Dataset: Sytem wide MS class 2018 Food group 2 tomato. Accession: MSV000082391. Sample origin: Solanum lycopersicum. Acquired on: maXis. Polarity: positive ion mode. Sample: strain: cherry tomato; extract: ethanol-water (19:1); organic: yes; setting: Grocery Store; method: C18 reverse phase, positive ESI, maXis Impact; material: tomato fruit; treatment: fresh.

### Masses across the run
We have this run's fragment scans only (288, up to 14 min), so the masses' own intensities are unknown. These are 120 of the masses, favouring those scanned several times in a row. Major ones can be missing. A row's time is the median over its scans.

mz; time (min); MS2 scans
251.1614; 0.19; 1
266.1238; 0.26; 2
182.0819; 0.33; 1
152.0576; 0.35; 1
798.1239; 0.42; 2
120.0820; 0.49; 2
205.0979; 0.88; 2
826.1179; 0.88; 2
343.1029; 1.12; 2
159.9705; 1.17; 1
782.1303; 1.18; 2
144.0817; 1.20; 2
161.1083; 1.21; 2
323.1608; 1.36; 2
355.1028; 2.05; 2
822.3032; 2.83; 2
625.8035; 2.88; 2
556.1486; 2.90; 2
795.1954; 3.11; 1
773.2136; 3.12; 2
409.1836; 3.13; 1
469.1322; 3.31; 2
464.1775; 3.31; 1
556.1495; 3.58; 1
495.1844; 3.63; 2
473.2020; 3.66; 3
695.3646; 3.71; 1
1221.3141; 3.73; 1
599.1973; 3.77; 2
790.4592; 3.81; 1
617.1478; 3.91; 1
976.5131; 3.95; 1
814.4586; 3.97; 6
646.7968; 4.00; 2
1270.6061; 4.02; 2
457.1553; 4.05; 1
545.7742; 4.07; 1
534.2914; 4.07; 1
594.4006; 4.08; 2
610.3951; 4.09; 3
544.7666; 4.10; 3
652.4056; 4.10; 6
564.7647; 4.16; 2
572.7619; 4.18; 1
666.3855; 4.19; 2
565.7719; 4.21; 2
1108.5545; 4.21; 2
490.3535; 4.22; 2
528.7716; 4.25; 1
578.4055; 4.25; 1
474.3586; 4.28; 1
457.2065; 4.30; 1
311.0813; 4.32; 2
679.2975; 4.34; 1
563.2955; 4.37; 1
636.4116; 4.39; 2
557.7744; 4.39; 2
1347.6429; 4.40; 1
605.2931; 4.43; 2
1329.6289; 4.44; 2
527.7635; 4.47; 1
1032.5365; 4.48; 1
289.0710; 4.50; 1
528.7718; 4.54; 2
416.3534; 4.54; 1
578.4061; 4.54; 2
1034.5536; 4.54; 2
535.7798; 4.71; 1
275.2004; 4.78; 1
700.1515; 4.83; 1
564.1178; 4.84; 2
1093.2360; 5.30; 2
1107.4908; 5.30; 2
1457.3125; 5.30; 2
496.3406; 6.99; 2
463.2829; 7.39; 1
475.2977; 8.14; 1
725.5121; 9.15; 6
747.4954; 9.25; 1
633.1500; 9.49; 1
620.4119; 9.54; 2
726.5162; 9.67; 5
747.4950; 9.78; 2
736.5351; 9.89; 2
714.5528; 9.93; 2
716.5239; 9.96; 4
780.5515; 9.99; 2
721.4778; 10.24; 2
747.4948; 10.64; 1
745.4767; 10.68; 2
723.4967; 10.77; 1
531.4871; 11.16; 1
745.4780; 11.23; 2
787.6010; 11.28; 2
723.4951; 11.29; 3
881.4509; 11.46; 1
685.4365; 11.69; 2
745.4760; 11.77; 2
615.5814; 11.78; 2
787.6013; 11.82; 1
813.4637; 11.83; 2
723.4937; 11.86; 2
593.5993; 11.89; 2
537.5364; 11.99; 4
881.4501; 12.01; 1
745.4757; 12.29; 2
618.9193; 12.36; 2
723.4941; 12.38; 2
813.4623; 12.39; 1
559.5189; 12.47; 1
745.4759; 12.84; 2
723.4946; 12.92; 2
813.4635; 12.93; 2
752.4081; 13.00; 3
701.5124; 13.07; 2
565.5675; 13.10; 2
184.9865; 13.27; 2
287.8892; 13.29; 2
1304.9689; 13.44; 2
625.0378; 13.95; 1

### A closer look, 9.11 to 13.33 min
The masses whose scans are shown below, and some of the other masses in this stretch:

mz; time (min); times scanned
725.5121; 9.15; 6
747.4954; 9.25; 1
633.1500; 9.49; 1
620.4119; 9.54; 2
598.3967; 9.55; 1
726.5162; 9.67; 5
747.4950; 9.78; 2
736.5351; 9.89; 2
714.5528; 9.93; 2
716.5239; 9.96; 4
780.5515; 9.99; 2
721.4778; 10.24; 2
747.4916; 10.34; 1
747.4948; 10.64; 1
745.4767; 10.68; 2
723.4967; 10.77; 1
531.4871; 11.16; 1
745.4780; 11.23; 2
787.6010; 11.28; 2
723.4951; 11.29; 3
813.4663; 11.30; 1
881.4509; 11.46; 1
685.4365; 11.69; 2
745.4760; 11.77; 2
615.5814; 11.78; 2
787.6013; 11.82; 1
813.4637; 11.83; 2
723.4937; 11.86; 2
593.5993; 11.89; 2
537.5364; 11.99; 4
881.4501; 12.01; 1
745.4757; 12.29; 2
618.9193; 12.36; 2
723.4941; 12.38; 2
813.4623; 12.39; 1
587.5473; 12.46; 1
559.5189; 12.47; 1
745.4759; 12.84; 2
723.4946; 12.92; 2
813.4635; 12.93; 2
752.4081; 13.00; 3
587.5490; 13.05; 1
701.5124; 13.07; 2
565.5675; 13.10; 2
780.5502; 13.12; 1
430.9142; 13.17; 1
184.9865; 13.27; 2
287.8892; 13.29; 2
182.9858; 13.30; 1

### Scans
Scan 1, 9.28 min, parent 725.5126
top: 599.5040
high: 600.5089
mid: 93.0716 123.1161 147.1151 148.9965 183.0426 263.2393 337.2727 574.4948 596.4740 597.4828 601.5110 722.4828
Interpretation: Likely formula C41H73O8P ([M+H]+, ion C41H74O8P+). Confidence 0.97.
Fragment ions: 93.0716 = C7H9+; 183.0426 = C5H12O5P+; 263.2393 = C18H31O+

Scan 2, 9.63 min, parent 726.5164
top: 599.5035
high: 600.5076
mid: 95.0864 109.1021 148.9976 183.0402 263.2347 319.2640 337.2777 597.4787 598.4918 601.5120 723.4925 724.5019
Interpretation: Likely formula C41H73O8P ([M+H]+, ion C41H74O8P+). The selected precursor is its M+1 isotope peak. Confidence 0.76.

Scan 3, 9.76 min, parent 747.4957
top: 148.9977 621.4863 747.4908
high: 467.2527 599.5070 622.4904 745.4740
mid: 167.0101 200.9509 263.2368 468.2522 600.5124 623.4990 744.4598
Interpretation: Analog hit: PG 36:4 | [M+Na]+ | delta -46.0055 | -CH2O2. So [M+Na]+ of C41H73O8P. The scaffold is a hypothesis.
Fragment ions: 148.9977 = C2H7NaO4P+; 747.4908 = precursor

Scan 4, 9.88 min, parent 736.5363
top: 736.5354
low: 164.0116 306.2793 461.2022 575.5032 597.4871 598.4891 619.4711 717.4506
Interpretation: A weak lead: HexCer 34:2;O3, C40H75NO9, [M+Na]+. Another ion of the same compound would help confirm this. Confidence 0.89.

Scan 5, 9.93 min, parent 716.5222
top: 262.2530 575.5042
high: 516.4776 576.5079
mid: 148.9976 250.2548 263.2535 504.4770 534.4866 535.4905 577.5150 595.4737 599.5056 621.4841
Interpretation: PE 34:2, C39H74NO8P, [M+H]+; phosphatidylethanolamine by its class-specific fragments.
Fragment ions: 250.2548 = C17H32N+; 262.2530 = C18H32N+; 575.5042 = C37H67O4+; 595.4737 = C32H68O7P+

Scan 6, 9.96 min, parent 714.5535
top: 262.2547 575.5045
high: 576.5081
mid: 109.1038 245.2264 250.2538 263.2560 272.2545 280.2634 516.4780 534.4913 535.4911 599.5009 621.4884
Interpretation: Appears at about the same time as scan 4, and the two masses fit one molecule, C40H75NO9, as [M+Na]+ there and [M+H]+ here. A weak lead: HexCer 34:2;O3, C40H75NO9, [M+H]+. Confidence 0.53.
Fragment ions: 245.2264 = C18H29+; 250.2538 = C17H32N+; 262.2547 = C18H32N+; 280.2634 = C18H34NO+; 534.4913 = C34H64NO3+; 535.4911 = C38H63O+; 575.5045 = C37H67O4+

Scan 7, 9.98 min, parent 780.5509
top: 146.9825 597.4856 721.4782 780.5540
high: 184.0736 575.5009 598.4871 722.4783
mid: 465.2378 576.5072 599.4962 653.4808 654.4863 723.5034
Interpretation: Likely formula C42H80NO8P ([M+Na]+, ion C42H80NNaO8P+). Confidence 0.74.
Fragment ions: 146.9825 = C2H5NaO4P+; 721.4782 = C39H71NaO8P+ (loss of C3H9N); 722.4783 = C38H70NNaO8P+ (loss of C4H10); 723.5034 = C39H73NaO8P+ (loss of C3H7N); 780.5540 = precursor

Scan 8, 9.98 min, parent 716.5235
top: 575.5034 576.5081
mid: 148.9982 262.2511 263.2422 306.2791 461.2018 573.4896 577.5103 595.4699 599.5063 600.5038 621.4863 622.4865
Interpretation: Fragments are those of a phosphatidylethanolamine. Mass fits PE 34:2, C39H74NO8P, as [M+H]+.
Fragment ions: 306.2791 = C20H36NO+; 573.4896 = C37H65O4+; 595.4699 = C32H68O7P+; 600.5038 = C38H66NO4+; 621.4863 = C34H70O7P+ (loss of C5H5NO); 622.4865 = C33H69NO7P+ (loss of C6H6O)

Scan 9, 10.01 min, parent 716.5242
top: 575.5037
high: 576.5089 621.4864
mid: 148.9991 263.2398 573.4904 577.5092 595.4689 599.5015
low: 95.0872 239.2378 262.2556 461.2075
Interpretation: Level 3: PE 34:2 | C39H74NO8P | [M+H]+.
Fragment ions: 95.0872 = C7H11+; 239.2378 = C16H31O+; 262.2556 = C18H32N+; 263.2398 = C18H31O+; 573.4904 = C37H65O4+; 575.5037 = C37H67O4+; 621.4864 = C34H70O7P+ (loss of C5H5NO)

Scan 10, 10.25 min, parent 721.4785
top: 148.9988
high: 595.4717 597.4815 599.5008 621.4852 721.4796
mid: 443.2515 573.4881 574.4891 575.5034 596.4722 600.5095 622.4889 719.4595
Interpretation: [M+Na]+ of C39H71O8P; probably CCC=CCC=CCC=CCCCCCCCC(=O)OC(COC(=O)CCCCCCCCCCCCCCC)COP(=O)(O)OCC or a near isomer. Confidence 0.90.
Structure candidates for C39H71O8P [M+Na]+, most likely first: CCC=CCC=CCC=CCCCCCCCC(=O)OC(COC(=O)CCCCCCCCCCCCCCC)COP(=O)(O)OCC, p=32%; CCCC=CCC=CCCCCCCCC(=O)OC(COC(=O)CCCCCCCC=CCCCCCCCC)COP(=O)(O)OCC, p=4%; CCC=CCC=CCC=CCCCCCCCCCC(=O)OC(COC(=O)CCCCCCCCCCCCC)COP(=O)(O)OCC, p=3%; none of these, p=61%
Fragment ions: 148.9988 = C2H7NaO4P+; 721.4796 = precursor

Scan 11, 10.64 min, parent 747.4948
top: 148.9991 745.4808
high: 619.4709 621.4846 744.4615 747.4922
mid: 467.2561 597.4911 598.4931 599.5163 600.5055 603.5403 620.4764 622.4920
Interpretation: CCCCCC=CCC=CCCCCCCCC(=O)OCC(COP(=O)(O)OCC)OC(=O)CCCCCCCC=CCC=CCCCCC or a close isomer (C41H73O8P, [M+Na]+). Confidence 0.96.
Structure candidates for C41H73O8P [M+Na]+, most likely first: CCCCCC=CCC=CCCCCCCCC(=O)OCC(COP(=O)(O)OCC)OC(=O)CCCCCCCC=CCC=CCCCCC, p=31%; CCCCCC=CCC=CCC=CCC=CCCCC(=O)OC(COC(=O)CCCCCCCCCCCCCCC)COP(=O)(O)OCC, p=9%; CCCCC=CCC=CCCCCCCCC(=O)OCC(COP(=O)(O)OCC)OC(=O)CCCCCCCC=CCC=CCCCCCC, p=3%; none of these, p=57%
Fragment ions: 148.9991 = C2H7NaO4P+; 747.4922 = precursor

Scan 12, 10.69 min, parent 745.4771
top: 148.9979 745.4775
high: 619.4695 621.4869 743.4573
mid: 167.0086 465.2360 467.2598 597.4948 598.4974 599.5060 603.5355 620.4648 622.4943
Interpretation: Likely formula C41H71O8P ([M+Na]+, ion C41H71NaO8P+). Confidence 0.87. Likely class: Glycerophospholipids. This scan alone may not settle the call.
Fragment ions: 148.9979 = C2H7NaO4P+; 167.0086 = C2H9NaO5P+; 597.4948 = C39H65O4+; 603.5355 = C39H71O4+; 621.4869 = C39H66NaO4+; 745.4775 = precursor

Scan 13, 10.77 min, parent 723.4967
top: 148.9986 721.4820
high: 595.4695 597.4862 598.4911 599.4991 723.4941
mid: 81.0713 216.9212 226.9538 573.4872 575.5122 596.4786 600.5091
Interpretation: Likely formula C41H71O8P ([M+H]+, ion C41H72O8P+). This scan alone may not settle the call. Confidence 0.89.
Structure candidates for C41H71O8P [M+H]+, most likely first: CCC=CCC=CCC=CCCCCCCCC(=O)OC(COC(=O)CCCCCCCC=CCC=CCCCCC)COP(=O)(O)OCC, p=38%; none of these, p=62%
Fragment ions: 81.0713 = C6H9+; 575.5122 = C37H67O4+; 723.4941 = precursor

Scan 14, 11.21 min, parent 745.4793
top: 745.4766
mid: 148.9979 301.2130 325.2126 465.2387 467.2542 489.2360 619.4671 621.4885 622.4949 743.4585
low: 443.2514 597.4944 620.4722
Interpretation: Likely formula C41H71O8P ([M+Na]+, ion C41H71NaO8P+). This scan alone may not settle the call. Confidence 0.87.
Fragment ions: 148.9979 = C2H7NaO4P+; 465.2387 = C23H39NaO6P+; 467.2542 = C23H41NaO6P+; 621.4885 = C39H66NaO4+; 745.4766 = precursor

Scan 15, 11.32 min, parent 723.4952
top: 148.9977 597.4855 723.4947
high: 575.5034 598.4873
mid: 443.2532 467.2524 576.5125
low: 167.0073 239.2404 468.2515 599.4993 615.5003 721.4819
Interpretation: Elutes with scan 14, and together they fit one molecule, C41H71O8P, as [M+Na]+ there and [M+H]+ here. Going by this scan only: Tentatively CCCCCC=CCC=CCCCCCCCC(=O)OCC(COP(=O)(O)OCC)OC(=O)CCCCCCCCCCCCCCC or a related isomer (C39H73O8P, [M+Na]+). Confidence 0.53. Likely class: Glycerophospholipids.
Fragment ions: 148.9977 = C2H7NaO4P+; 239.2404 = C16H31O+; 443.2532 = C21H41NaO6P+; 723.4947 = precursor

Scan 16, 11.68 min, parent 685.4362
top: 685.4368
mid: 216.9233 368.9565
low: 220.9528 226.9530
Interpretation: The ion is C42H63NaO4P+. Another ion of the same compound would help confirm this.

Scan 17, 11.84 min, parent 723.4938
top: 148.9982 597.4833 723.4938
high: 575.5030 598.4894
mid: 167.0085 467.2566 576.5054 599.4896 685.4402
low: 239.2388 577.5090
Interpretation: Tentatively CCCCCC=CCC=CCCCCCCCC(=O)OCC(COP(=O)(O)OCC)OC(=O)CCCCCCCCCCCCCCC or a related isomer (C39H73O8P, [M+Na]+). Confidence 0.53.
Fragment ions: 148.9982 = C2H7NaO4P+; 167.0085 = C2H9NaO5P+; 239.2388 = C16H31O+; 467.2566 = C23H41NaO6P+; 723.4938 = precursor

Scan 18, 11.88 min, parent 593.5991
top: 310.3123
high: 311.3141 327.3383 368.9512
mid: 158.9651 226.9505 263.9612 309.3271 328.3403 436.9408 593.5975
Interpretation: [M+H]+ of C38H76N2O2; probably CCCCCCCCCCCCCCCCCC(=O)NCCNC(=O)CCCCCCCCCCCCCCCCC or a near isomer. Confidence 0.74.
Fragment ions: 309.3271 = C20H41N2+; 310.3123 = C20H40NO+; 327.3383 = C20H43N2O+; 593.5975 = precursor

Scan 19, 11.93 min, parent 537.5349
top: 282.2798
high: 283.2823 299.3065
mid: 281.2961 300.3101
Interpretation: Tentatively N-[2-(hexadecanoylamino)ethyl]hexadecanamide, CCCCCCCCCCCCCCCC(=O)NCCNC(=O)CCCCCCCCCCCCCCC or a related isomer (C34H68N2O2, [M+H]+). Confidence 0.68. Likely class: Fatty Acyls.
Fragment ions: 281.2961 = C18H37N2+; 282.2798 = C18H36NO+; 299.3065 = C18H39N2O+

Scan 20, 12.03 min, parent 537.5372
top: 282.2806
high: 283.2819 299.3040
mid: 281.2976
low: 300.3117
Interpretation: Tentatively N-[2-(hexadecanoylamino)ethyl]hexadecanamide, CCCCCCCCCCCCCCCC(=O)NCCNC(=O)CCCCCCCCCCCCCCC or a related isomer (C34H68N2O2, [M+H]+). Confidence 0.68. Likely class: Fatty Acyls.
Fragment ions: 281.2976 = C18H37N2+; 282.2806 = C18H36NO+

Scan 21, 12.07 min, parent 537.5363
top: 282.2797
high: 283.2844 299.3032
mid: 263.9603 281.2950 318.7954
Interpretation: Tentative formulas, best first: C34H69N2O2+, score 0.33.

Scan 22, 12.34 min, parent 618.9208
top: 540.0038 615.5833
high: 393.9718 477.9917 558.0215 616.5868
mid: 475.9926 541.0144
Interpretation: Likely inorganic or metal-containing ion. This scan alone may not settle the call. Confidence 0.78.

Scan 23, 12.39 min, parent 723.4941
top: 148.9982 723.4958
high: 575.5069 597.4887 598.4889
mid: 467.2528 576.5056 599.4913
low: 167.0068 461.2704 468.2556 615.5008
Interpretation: Tentatively CCCCCC=CCC=CCCCCCCCC(=O)OCC(COP(=O)(O)OCC)OC(=O)CCCCCCCCCCCCCCC or a related isomer (C39H73O8P, [M+Na]+). Confidence 0.53.
Fragment ions: 148.9982 = C2H7NaO4P+; 467.2528 = C23H41NaO6P+; 723.4958 = precursor

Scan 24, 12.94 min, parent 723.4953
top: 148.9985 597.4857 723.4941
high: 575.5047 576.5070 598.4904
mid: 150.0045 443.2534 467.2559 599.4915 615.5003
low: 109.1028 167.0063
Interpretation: Tentatively CCCCCC=CCC=CCCCCCCCC(=O)OCC(COP(=O)(O)OCC)OC(=O)CCCCCCCCCCCCCCC or a related isomer (C39H73O8P, [M+Na]+). Confidence 0.53. Likely class: Glycerophospholipids.
Fragment ions: 109.1028 = C8H13+; 148.9985 = C2H7NaO4P+; 443.2534 = C21H41NaO6P+; 467.2559 = C23H41NaO6P+; 723.4941 = precursor

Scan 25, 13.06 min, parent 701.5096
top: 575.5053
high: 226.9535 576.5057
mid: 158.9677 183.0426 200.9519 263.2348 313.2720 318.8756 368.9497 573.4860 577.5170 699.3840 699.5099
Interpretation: Tentatively 1-palmitoyl-2-linoleoyl-glycero-3-phosphoethanol, CCCCCC=CCC=CCCCCCCCC(=O)OC(COC(=O)CCCCCCCCCCCCCCC)COP(=O)(O)OCC or a related isomer (C39H73O8P, [M+H]+). Confidence 0.51. Likely class: Glycerophospholipids. This scan alone may not settle the call.
Fragment ions: 183.0426 = C5H12O5P+; 575.5053 = C37H67O4+

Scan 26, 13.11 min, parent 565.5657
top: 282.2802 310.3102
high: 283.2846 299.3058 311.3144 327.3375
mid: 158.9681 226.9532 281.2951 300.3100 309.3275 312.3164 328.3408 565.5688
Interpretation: [M+H]+ of C36H72N2O2; probably N-[2-(hexadecanoylamino)ethyl]octadecanamide, CCCCCCCCCCCCCCCCCC(=O)NCCNC(=O)CCCCCCCCCCCCCCC or a near isomer. Confidence 0.72.
Fragment ions: 281.2951 = C18H37N2+; 282.2802 = C18H36NO+; 299.3058 = C18H39N2O+; 309.3275 = C20H41N2+; 310.3102 = C20H40NO+; 327.3375 = C20H43N2O+; 565.5688 = precursor

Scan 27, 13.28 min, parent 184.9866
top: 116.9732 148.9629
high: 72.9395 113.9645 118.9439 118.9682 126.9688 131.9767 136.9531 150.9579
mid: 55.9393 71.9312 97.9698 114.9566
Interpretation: Likely inorganic or metal-containing ion. Confidence 0.80.

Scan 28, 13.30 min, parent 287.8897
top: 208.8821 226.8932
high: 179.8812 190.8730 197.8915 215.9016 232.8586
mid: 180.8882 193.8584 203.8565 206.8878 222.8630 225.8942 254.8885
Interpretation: Likely inorganic or metal-containing ion. Confidence 0.80.

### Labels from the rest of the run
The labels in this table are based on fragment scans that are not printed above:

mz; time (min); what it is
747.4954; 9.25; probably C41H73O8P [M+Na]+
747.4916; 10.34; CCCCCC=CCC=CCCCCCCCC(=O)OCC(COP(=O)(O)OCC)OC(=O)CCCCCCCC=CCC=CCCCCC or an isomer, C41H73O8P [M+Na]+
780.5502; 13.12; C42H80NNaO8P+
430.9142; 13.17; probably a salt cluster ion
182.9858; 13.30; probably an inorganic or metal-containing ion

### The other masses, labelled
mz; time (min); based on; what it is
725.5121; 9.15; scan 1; probably C41H73O8P [M+H]+
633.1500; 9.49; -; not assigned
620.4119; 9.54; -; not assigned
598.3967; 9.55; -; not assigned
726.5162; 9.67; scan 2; perhaps an isotope peak of C41H74O8P+
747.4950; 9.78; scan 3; probably C41H73O8P [M+Na]+
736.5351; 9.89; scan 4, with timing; probably [M+Na]+ of the molecule that gives 714.5528 (tentatively HexCer 34:2;O3)
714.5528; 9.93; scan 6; tentatively HexCer 34:2;O3, C40H75NO9 [M+H]+
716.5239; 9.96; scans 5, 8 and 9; PE 34:2, C39H74NO8P [M+H]+
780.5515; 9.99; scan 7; probably C42H80NO8P [M+Na]+
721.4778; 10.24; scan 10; likely CCC=CCC=CCC=CCCCCCCCC(=O)OC(COC(=O)CCCCCCCCCCCCCCC)COP(=O)(O)OCC or an isomer, C39H71O8P [M+Na]+
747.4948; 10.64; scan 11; CCCCCC=CCC=CCCCCCCCC(=O)OCC(COP(=O)(O)OCC)OC(=O)CCCCCCCC=CCC=CCCCCC or an isomer, C41H73O8P [M+Na]+
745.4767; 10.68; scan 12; probably C41H71O8P [M+Na]+
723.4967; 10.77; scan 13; probably C41H71O8P [M+H]+
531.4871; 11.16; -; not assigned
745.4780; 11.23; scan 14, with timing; probably C41H71O8P [M+Na]+, though it may just be [M+2Na-H]+ of the molecule that gives 723.4951 (C39H73O8P)
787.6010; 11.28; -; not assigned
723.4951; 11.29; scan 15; tentatively CCCCCC=CCC=CCCCCCCCC(=O)OCC(COP(=O)(O)OCC)OC(=O)CCCCCCCCCCCCCCC or an isomer, C39H73O8P [M+Na]+
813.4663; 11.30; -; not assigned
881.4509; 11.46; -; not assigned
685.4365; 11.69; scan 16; probably C42H63NaO4P+
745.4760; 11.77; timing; probably [M+2Na-H]+ of the molecule that gives 723.4937 (C39H73O8P)
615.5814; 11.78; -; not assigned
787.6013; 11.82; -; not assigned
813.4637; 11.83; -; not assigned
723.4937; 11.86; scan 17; tentatively CCCCCC=CCC=CCCCCCCCC(=O)OCC(COP(=O)(O)OCC)OC(=O)CCCCCCCCCCCCCCC or an isomer, C39H73O8P [M+Na]+
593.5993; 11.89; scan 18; likely CCCCCCCCCCCCCCCCCC(=O)NCCNC(=O)CCCCCCCCCCCCCCCCC or an isomer, C38H76N2O2 [M+H]+, usually a lab contaminant
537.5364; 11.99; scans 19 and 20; tentatively N-[2-(hexadecanoylamino)ethyl]hexadecanamide or an isomer, C34H68N2O2 [M+H]+, usually a lab contaminant
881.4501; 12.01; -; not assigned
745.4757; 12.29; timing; probably [M+2Na-H]+ of the molecule that gives 723.4941 (C39H73O8P)
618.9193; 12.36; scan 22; probably an inorganic or metal-containing ion
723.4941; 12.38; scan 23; tentatively CCCCCC=CCC=CCCCCCCCC(=O)OCC(COP(=O)(O)OCC)OC(=O)CCCCCCCCCCCCCCC or an isomer, C39H73O8P [M+Na]+
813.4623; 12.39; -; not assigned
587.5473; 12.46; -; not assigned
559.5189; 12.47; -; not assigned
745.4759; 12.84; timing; probably [M+2Na-H]+ of the molecule that gives 723.4946 (C39H73O8P)
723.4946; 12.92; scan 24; tentatively CCCCCC=CCC=CCCCCCCCC(=O)OCC(COP(=O)(O)OCC)OC(=O)CCCCCCCCCCCCCCC or an isomer, C39H73O8P [M+Na]+
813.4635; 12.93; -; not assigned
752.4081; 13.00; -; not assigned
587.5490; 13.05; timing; probably [M+Na]+ of the molecule that gives 565.5675 (likely N-[2-(hexadecanoylamino)ethyl]octadecanamide or an isomer), usually a lab contaminant
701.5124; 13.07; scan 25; tentatively 1-palmitoyl-2-linoleoyl-glycero-3-phosphoethanol or an isomer, C39H73O8P [M+H]+
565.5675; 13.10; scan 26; likely N-[2-(hexadecanoylamino)ethyl]octadecanamide or an isomer, C36H72N2O2 [M+H]+, usually a lab contaminant
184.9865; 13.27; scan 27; probably an inorganic or metal-containing ion
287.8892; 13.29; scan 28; probably an inorganic or metal-containing ion

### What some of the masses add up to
- At 9.93 min, 2 masses probably come from one molecule, tentatively HexCer 34:2;O3 (C40H75NO9): 714.5528 [M+H]+ and 736.5351 [M+Na]+.
- At 11.86 min, 2 masses probably come from one molecule, tentatively CCCCCC=CCC=CCCCCCCCC(=O)OCC(COP(=O)(O)OCC)OC(=O)CCCCCCCCCCCCCCC or an isomer (C39H73O8P): 723.4937 [M+Na]+ and 745.4760 [M+2Na-H]+.
- At 12.38 min, 2 masses probably come from one molecule, tentatively CCCCCC=CCC=CCCCCCCCC(=O)OCC(COP(=O)(O)OCC)OC(=O)CCCCCCCCCCCCCCC or an isomer (C39H73O8P): 723.4941 [M+Na]+ and 745.4757 [M+2Na-H]+.
- At 12.92 min, 2 masses probably come from one molecule, tentatively CCCCCC=CCC=CCCCCCCCC(=O)OCC(COP(=O)(O)OCC)OC(=O)CCCCCCCCCCCCCCC or an isomer (C39H73O8P): 723.4946 [M+Na]+ and 745.4759 [M+2Na-H]+.
- At 13.10 min, 2 masses probably come from one molecule, likely N-[2-(hexadecanoylamino)ethyl]octadecanamide or an isomer (C36H72N2O2), usually a lab contaminant: 565.5675 [M+H]+ and 587.5490 [M+Na]+.